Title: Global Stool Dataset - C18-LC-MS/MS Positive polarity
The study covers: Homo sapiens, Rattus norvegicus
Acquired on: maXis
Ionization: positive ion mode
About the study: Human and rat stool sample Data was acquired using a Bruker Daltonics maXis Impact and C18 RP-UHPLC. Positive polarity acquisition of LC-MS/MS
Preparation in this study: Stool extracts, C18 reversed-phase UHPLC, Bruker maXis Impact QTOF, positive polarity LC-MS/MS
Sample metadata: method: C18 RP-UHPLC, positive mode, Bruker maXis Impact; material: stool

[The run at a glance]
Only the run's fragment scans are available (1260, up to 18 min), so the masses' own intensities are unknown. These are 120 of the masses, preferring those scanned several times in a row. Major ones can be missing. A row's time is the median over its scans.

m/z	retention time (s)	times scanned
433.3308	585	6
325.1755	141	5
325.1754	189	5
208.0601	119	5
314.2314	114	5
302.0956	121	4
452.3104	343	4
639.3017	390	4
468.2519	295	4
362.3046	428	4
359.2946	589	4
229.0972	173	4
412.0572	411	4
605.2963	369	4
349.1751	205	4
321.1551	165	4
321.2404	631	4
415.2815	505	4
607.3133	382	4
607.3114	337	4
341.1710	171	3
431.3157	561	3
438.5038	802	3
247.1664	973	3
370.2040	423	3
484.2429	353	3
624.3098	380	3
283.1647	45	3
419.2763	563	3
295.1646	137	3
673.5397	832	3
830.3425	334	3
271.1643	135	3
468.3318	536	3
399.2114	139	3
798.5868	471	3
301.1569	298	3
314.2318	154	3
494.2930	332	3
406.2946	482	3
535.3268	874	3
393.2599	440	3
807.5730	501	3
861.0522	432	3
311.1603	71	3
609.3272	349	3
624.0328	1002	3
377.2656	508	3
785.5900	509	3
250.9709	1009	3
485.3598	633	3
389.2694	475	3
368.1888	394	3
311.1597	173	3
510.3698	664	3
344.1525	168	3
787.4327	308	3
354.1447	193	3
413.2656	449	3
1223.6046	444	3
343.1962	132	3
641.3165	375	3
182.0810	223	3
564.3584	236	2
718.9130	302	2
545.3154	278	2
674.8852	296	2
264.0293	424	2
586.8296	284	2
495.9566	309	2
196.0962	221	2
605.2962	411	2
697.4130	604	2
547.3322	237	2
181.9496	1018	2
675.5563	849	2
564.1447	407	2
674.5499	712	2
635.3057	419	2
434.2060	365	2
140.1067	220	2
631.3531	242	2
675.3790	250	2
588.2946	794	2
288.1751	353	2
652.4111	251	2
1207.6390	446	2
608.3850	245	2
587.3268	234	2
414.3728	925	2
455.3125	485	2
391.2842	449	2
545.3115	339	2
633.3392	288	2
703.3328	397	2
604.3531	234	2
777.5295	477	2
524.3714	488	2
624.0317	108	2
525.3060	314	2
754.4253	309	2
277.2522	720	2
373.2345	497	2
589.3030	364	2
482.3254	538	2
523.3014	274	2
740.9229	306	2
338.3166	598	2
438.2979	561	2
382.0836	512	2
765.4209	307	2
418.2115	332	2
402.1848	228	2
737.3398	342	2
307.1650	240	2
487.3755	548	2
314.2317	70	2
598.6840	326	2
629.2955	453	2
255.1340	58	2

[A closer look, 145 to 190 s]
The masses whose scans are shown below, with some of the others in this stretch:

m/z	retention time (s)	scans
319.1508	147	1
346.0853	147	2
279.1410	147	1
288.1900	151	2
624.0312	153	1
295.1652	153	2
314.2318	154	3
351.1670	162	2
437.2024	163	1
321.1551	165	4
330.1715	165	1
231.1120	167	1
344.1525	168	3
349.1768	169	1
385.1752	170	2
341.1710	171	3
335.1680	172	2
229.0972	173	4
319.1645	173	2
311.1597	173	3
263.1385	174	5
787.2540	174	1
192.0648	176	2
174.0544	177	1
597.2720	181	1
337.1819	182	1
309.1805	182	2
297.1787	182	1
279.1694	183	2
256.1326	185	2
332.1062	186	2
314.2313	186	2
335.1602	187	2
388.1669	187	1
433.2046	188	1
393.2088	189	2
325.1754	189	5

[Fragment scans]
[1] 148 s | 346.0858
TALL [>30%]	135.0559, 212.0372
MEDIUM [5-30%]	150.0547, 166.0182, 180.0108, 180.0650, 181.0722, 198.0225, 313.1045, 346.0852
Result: Ion C16H16N3O4S+, likely [M+H]+ of C16H15N3O4S; structure open. Estimated probability 0.95. Likely class: Benzimidazoles.
Assigned peaks: 135.0559 C7H7N2O+; 150.0547 C8H8NO2+; 166.0182 C7H6N2OS+•; 180.0108 C8H6NO2S+; 180.0650 C9H10NO3+; 181.0722 C9H11NO3+•; 212.0372 C9H10NO3S+; 313.1045 C16H15N3O4+•; 346.0852 C16H16N3O4S+ precursor
Possible structures for C16H15N3O4S [M+H]+ (probability): COc1c(C(=O)O)cnc(CSc2nc3ccc(O)cc3[nH]2)c1C (in silico) (0.19); other (0.81)

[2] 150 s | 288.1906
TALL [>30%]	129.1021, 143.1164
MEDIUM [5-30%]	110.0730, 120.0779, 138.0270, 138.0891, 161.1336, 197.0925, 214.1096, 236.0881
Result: Ion formula C13H26N3O4+; adduct and structure open. A better scan would help confirm this.

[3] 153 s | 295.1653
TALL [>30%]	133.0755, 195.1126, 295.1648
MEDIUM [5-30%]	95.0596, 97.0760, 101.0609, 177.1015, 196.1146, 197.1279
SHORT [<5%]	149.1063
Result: Ion formula C15H23N2O4+; adduct and structure open. Estimated probability 0.99.
Assigned peaks: 95.0596 C5H7N2+; 97.0760 C5H9N2+; 133.0755 C8H9N2+; 177.1015 C10H13N2O+; 195.1126 C10H15N2O2+; 197.1279 C10H17N2O2+; 295.1648 C15H23N2O4+ precursor

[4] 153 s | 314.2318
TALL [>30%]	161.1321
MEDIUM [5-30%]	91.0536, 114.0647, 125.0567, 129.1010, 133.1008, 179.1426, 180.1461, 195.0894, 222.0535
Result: Tentative composition C17H32NO4+. Estimated probability 0.89.
Assigned peaks: 91.0536 C7H7+; 133.1008 C10H13+; 161.1321 C12H17+; 179.1426 C12H19O+

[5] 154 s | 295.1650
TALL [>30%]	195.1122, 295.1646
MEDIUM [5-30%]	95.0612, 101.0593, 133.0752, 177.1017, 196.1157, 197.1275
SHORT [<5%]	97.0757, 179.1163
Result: Ion formula C15H23N2O4+; adduct and structure open. Estimated probability 0.99.
Assigned peaks: 97.0757 C5H9N2+; 101.0593 C5H9O2+; 133.0752 C8H9N2+; 177.1017 C10H13N2O+; 195.1122 C10H15N2O2+; 197.1275 C10H17N2O2+; 295.1646 C15H23N2O4+ precursor

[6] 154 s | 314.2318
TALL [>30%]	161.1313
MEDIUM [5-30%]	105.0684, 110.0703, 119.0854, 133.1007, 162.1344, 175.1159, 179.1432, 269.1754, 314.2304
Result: Tentative composition C17H32NO4+. Estimated probability 0.80.
Assigned peaks: 119.0854 C9H11+; 133.1007 C10H13+; 161.1313 C12H17+; 179.1432 C12H19O+; 314.2304 C17H32NO4+ precursor

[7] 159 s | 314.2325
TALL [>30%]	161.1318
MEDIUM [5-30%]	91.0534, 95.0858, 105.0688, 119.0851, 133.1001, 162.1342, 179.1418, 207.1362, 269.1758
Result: Ion formula C17H32NO4+; adduct and structure open. Estimated probability 0.91.
Assigned peaks: 91.0534 C7H7+; 95.0858 C7H11+; 105.0688 C8H9+; 119.0851 C9H11+; 133.1001 C10H13+; 161.1318 C12H17+; 179.1418 C12H19O+

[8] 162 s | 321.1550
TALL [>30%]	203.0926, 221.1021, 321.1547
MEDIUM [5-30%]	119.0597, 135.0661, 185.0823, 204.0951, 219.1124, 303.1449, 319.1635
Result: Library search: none. Ranked ion formulas (unconfirmed): C15H21N4O4+, score 0.48. Precursor loses H2O to 303.1449. Fragments with one fitting formula: 135.0661 C6H7N4+, 119.0597 C7H7N2+.

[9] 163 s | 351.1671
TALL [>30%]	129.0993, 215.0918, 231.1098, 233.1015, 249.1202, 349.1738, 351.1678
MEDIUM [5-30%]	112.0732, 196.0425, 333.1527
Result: Tentative composition C16H23N4O5+. A better scan would help confirm this.

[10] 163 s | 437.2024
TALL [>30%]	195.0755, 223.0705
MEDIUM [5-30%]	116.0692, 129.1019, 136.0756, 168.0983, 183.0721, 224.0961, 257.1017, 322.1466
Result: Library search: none. Formula: undetermined. Fragments with one fitting formula: 136.0756 C8H10NO+, 129.1019 C6H13N2O+. Often a marker: 136.0756 (tyrosine immonium); isomers are possible.

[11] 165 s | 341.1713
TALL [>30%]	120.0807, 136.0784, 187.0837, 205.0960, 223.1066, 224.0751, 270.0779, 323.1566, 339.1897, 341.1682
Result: Tentative composition C16H25N2O6+. A better scan would help confirm this.

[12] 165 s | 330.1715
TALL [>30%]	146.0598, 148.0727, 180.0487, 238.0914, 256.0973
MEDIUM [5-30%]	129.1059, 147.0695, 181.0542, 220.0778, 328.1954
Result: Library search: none. Formula: undetermined.

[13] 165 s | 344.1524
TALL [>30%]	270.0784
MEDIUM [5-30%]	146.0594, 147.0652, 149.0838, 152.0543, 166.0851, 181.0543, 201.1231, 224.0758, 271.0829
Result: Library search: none. Formula: undetermined.

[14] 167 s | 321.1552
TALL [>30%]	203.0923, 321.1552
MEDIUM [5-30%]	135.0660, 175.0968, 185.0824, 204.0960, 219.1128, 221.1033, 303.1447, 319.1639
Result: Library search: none. Ranked ion formulas (unconfirmed): C15H21N4O4+, score 0.66. If right, neutral C15H20N4O4, [M+H]+. Assuming C15H21N4O4+: fragments: 303.1447 C15H19N4O3+, 221.1033 C10H13N4O2+, 219.1128 C12H15N2O2+, 203.0923 C10H11N4O+, 185.0824 C10H9N4+, 135.0660 C6H7N4+. Precursor loses H2O to 303.1447.

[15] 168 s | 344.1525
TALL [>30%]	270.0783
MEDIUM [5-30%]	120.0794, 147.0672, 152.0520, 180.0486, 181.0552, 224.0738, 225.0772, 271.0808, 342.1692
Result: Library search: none. Formula: undetermined.

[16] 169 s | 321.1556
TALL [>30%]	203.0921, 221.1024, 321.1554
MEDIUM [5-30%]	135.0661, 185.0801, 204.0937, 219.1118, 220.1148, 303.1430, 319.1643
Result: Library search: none. Ranked ion formulas (unconfirmed): C15H21N4O4+, score 0.82. If right, neutral C15H20N4O4, [M+H]+. Assuming C15H21N4O4+: assigned product ions: 221.1024 C10H13N4O2+, 219.1118 C12H15N2O2+, 203.0921 C10H11N4O+, 185.0801 C9H13O4+, 135.0661 C6H7N4+.

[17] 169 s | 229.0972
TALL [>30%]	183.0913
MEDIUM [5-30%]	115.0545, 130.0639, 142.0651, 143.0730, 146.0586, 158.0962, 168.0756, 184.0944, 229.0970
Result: Tentatively CC1=NC(C(=O)O)Cc2c1[nH]c1ccccc21 (C13H12N2O2, [M+H]+). Estimated probability 0.65.
Assigned peaks: 115.0545 C9H7+; 130.0639 C9H8N+; 142.0651 C10H8N+; 143.0730 C10H9N+•; 158.0962 C11H12N+; 183.0913 C12H11N2+; 229.0970 C13H13N2O2+ precursor
Possible structures for C13H12N2O2 [M+H]+ (probability): CC1=NC(C(=O)O)Cc2c1[nH]c1ccccc21 (0.65); other (0.35)

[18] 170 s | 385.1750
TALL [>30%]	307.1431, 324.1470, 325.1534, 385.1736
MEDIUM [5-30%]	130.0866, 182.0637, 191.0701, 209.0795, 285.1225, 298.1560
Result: Tentative composition C21H25N2O5+. Estimated probability 0.80.
Assigned peaks: 130.0866 C6H12NO2+; 191.0701 C11H11O3+; 209.0795 C11H13O4+; 285.1225 C16H17N2O3+; 298.1560 C19H22O3+•; 307.1431 C19H19N2O2+; 324.1470 C19H20N2O3+•; 325.1534 C19H21N2O3+; 385.1736 C21H25N2O5+ precursor

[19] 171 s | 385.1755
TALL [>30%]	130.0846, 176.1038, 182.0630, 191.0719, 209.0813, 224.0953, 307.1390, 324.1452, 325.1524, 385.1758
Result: Tentative composition C21H25N2O5+.

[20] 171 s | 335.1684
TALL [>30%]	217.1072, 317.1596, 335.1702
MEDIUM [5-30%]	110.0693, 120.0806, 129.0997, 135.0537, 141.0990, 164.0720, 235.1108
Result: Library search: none. Formula: undetermined. Fragments with one fitting formula: 120.0806 C8H10N+. Often a marker: 120.0806 (phenylalanine immonium); isomers are possible.

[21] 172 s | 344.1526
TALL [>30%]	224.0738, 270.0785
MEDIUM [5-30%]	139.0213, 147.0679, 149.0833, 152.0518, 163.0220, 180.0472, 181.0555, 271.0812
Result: Tentative composition C16H26NO5S+. Estimated probability 0.65.
Assigned peaks: 139.0213 C7H7OS+; 147.0679 C9H9NO+•; 152.0518 C8H10NS+; 180.0472 C9H10NOS+; 181.0555 C9H11NOS+•; 224.0738 C11H14NO2S+; 270.0785 C12H16NO4S+

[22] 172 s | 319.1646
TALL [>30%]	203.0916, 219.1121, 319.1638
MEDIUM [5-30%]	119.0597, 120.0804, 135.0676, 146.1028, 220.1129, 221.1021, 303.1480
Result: Tentative composition C17H23N2O4+. Estimated probability 0.55.
Assigned peaks: 119.0597 C7H7N2+; 120.0804 C8H10N+; 135.0676 C8H9NO+•; 219.1121 C12H15N2O2+; 319.1638 C17H23N2O4+ precursor

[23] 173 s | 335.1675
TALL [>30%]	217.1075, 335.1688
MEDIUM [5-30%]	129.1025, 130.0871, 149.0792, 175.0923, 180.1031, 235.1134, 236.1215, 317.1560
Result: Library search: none. Formula: undetermined. Precursor loses H2O to 317.1560. Fragments with one fitting formula: 129.1025 C6H13N2O+.

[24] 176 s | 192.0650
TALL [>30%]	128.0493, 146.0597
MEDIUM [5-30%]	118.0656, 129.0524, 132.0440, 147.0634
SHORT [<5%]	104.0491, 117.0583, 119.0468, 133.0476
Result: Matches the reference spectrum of (2-oxo-2,3-dihydro-1H-indol-3-yl)acetic acid. Formula C10H9NO3, ion [M+H]+, structure O=C(O)CC1C(O)=Nc2ccccc21. Alternative with the same formula: 2-oxo-1,2,3,4-tetrahydroquinoline-4-carboxylic acid (O=C1CC(C(=O)O)c2ccccc2N1).
Assigned peaks: 104.0491 C7H6N+; 118.0656 C8H8N+; 128.0493 C9H6N+; 132.0440 C8H6NO+; 146.0597 C9H8NO+

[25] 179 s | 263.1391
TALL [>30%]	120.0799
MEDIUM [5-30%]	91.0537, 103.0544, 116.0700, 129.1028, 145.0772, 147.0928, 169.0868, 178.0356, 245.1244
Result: Ion C14H19N2O3+, likely [M+H]+ of C14H18N2O3; structure open.

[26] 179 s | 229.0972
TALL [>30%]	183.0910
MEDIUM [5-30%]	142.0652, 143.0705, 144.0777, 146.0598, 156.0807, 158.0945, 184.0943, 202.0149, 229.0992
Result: Ion C13H13N2O2+, likely [M+H]+ of C13H12N2O2; structure open. Estimated probability 0.82.
Assigned peaks: 142.0652 C10H8N+; 146.0598 C9H8NO+; 156.0807 C11H10N+; 183.0910 C12H11N2+; 229.0992 C13H13N2O2+ precursor

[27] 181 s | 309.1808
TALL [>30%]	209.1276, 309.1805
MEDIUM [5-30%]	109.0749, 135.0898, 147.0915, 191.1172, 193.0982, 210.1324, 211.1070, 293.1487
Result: Tentative composition C16H25N2O4+. A better scan would help confirm this. Estimated probability 0.78.
Assigned peaks: 109.0749 C6H9N2+; 147.0915 C9H11N2+; 191.1172 C11H15N2O+; 209.1276 C11H17N2O2+; 211.1070 C10H15N2O3+; 293.1487 C15H21N2O4+; 309.1805 C16H25N2O4+ precursor

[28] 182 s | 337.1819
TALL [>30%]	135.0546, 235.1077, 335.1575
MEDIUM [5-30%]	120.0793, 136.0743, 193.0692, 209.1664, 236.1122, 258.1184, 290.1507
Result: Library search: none. Formula: undetermined.

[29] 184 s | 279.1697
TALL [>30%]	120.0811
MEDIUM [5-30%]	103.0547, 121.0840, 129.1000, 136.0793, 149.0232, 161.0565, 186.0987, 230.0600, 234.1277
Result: Tentative composition C15H23N2O3+. Estimated probability 0.77. Likely class: Carboxylic acids and derivatives.
Assigned peaks: 103.0547 C8H7+; 120.0811 C8H10N+; 149.0232 C8H5O3+

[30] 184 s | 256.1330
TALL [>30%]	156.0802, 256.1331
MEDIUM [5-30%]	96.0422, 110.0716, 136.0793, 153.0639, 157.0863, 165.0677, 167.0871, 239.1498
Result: Tentative composition C16H18NO2+. Estimated probability 0.80.
Assigned peaks: 156.0802 C11H10N+; 256.1331 C16H18NO2+ precursor

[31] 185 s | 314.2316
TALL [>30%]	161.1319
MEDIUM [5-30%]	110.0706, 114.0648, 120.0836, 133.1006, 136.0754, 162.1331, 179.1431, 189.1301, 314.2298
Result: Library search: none. Ranked ion formulas (unconfirmed): C17H32NO4+, score 0.24. Fragments with one fitting formula: 110.0706 C5H8N3+. Often a marker: 110.0706 (histidine immonium); isomers are possible.

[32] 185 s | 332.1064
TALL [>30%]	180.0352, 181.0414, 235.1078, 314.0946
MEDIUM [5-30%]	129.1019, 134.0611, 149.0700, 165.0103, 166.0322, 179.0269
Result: Tentative composition C16H18N3O3S+. Estimated probability 0.58.
Assigned peaks: 129.1019 C6H13N2O+; 149.0700 C8H9N2O+; 165.0103 C7H5N2OS+; 166.0322 C8H8NOS+; 179.0269 C8H7N2OS+; 180.0352 C8H8N2OS+•; 235.1078 C12H15N2O3+; 314.0946 C16H16N3O2S+
Possible structures for C16H17N3O3S [M+H]+ (probability): COc1ccc2nc(SCc3[nH]cc(C)c(=O)c3CO)[nH]c2c1 (in silico) (0.11); COc1ccc2nc(S(=O)Cc3[nH]cc(C)c(=O)c3C)[nH]c2c1 (0.07); other (0.82)

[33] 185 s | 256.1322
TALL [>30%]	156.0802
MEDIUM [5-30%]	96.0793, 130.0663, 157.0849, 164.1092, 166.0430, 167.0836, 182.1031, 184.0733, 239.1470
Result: Tentative composition C16H18NO2+. A better scan would help confirm this. Estimated probability 0.78.
Assigned peaks: 156.0802 C11H10N+

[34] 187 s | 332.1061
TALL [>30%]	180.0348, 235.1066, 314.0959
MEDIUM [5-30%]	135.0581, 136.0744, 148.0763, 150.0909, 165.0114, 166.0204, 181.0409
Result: Tentative composition C16H18N3O3S+. Estimated probability 0.66.
Assigned peaks: 135.0581 C4H11N2OS+; 136.0744 C8H10NO+; 148.0763 C9H10NO+; 150.0909 C9H12NO+; 165.0114 C7H5N2OS+; 180.0348 C8H8N2OS+•; 235.1066 C12H15N2O3+; 314.0959 C16H16N3O2S+
Possible structures for C16H17N3O3S [M+H]+ (probability): COc1c(C)cnc(CS(=O)c2nc3ccc(O)cc3[nH]2)c1C (0.10); COc1ccc2nc(N=NC3=C(O)CC(C)(C)CC3=O)sc2c1 (0.04); other (0.86)

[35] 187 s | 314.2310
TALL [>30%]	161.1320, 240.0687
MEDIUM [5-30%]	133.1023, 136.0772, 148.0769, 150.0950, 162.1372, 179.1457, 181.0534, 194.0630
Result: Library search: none. Formula: undetermined.

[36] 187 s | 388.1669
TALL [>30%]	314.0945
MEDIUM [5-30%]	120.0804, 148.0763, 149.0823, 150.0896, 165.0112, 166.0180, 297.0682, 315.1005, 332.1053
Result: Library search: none. Formula: undetermined. Fragments with one fitting formula: 120.0804 C8H10N+.

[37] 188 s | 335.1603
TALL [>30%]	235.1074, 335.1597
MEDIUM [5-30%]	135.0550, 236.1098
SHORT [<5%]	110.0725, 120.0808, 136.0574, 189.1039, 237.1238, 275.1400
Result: Ion C17H23N2O5+, likely [M+H]+ of C17H22N2O5; structure open. A better scan would help confirm this. Estimated probability 0.74.
Assigned peaks: 120.0808 C8H10N+; 135.0550 C7H7N2O+; 235.1074 C12H15N2O3+; 237.1238 C12H17N2O3+; 335.1597 C17H23N2O5+ precursor

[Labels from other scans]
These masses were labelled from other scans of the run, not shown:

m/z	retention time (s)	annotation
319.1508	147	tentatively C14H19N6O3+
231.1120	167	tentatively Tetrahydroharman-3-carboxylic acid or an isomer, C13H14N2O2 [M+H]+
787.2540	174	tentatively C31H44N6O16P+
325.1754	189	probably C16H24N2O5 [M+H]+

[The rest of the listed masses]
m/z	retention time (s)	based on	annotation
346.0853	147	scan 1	probably C16H15N3O4S [M+H]+
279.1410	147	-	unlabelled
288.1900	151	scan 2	probably C13H26N3O4+
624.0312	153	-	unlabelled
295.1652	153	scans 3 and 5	C15H23N2O4+
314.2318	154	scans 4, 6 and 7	tentatively C17H32NO4+
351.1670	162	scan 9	tentatively C16H23N4O5+
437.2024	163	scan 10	unlabelled
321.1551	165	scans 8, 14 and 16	unlabelled
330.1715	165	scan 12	unlabelled
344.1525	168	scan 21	tentatively C16H26NO5S+
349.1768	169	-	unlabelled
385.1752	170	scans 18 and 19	tentatively C21H25N2O5+
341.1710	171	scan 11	tentatively C16H25N2O6+
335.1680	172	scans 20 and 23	unlabelled
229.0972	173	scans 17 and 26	tentatively CC1=NC(C(=O)O)Cc2c1[nH]c1ccccc21, C13H12N2O2 [M+H]+
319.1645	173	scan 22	tentatively C17H23N2O4+
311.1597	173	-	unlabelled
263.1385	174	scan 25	probably C14H18N2O3 [M+H]+
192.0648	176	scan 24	putatively (2-oxo-2,3-dihydro-1H-indol-3-yl)acetic acid or an isomer, C10H9NO3 [M+H]+
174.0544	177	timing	probably [M+H-H2O]+ of the molecule that gives 192.0648 (putatively (2-oxo-2,3-dihydro-1H-indol-3-yl)acetic acid or an isomer)
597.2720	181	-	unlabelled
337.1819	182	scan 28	unlabelled
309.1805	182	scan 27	tentatively C16H25N2O4+
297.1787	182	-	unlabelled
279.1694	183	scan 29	tentatively C15H23N2O3+
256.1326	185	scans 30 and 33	tentatively C16H18NO2+
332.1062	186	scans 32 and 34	tentatively C16H18N3O3S+
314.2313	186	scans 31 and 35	unlabelled
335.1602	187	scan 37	probably C17H22N2O5 [M+H]+
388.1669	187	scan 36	unlabelled
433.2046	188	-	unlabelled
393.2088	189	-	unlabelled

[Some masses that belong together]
- At 176 s, 2 masses probably come from one molecule, putatively (2-oxo-2,3-dihydro-1H-indol-3-yl)acetic acid or an isomer (C10H9NO3): 192.0648 [M+H]+ and 174.0544 [M+H-H2O]+.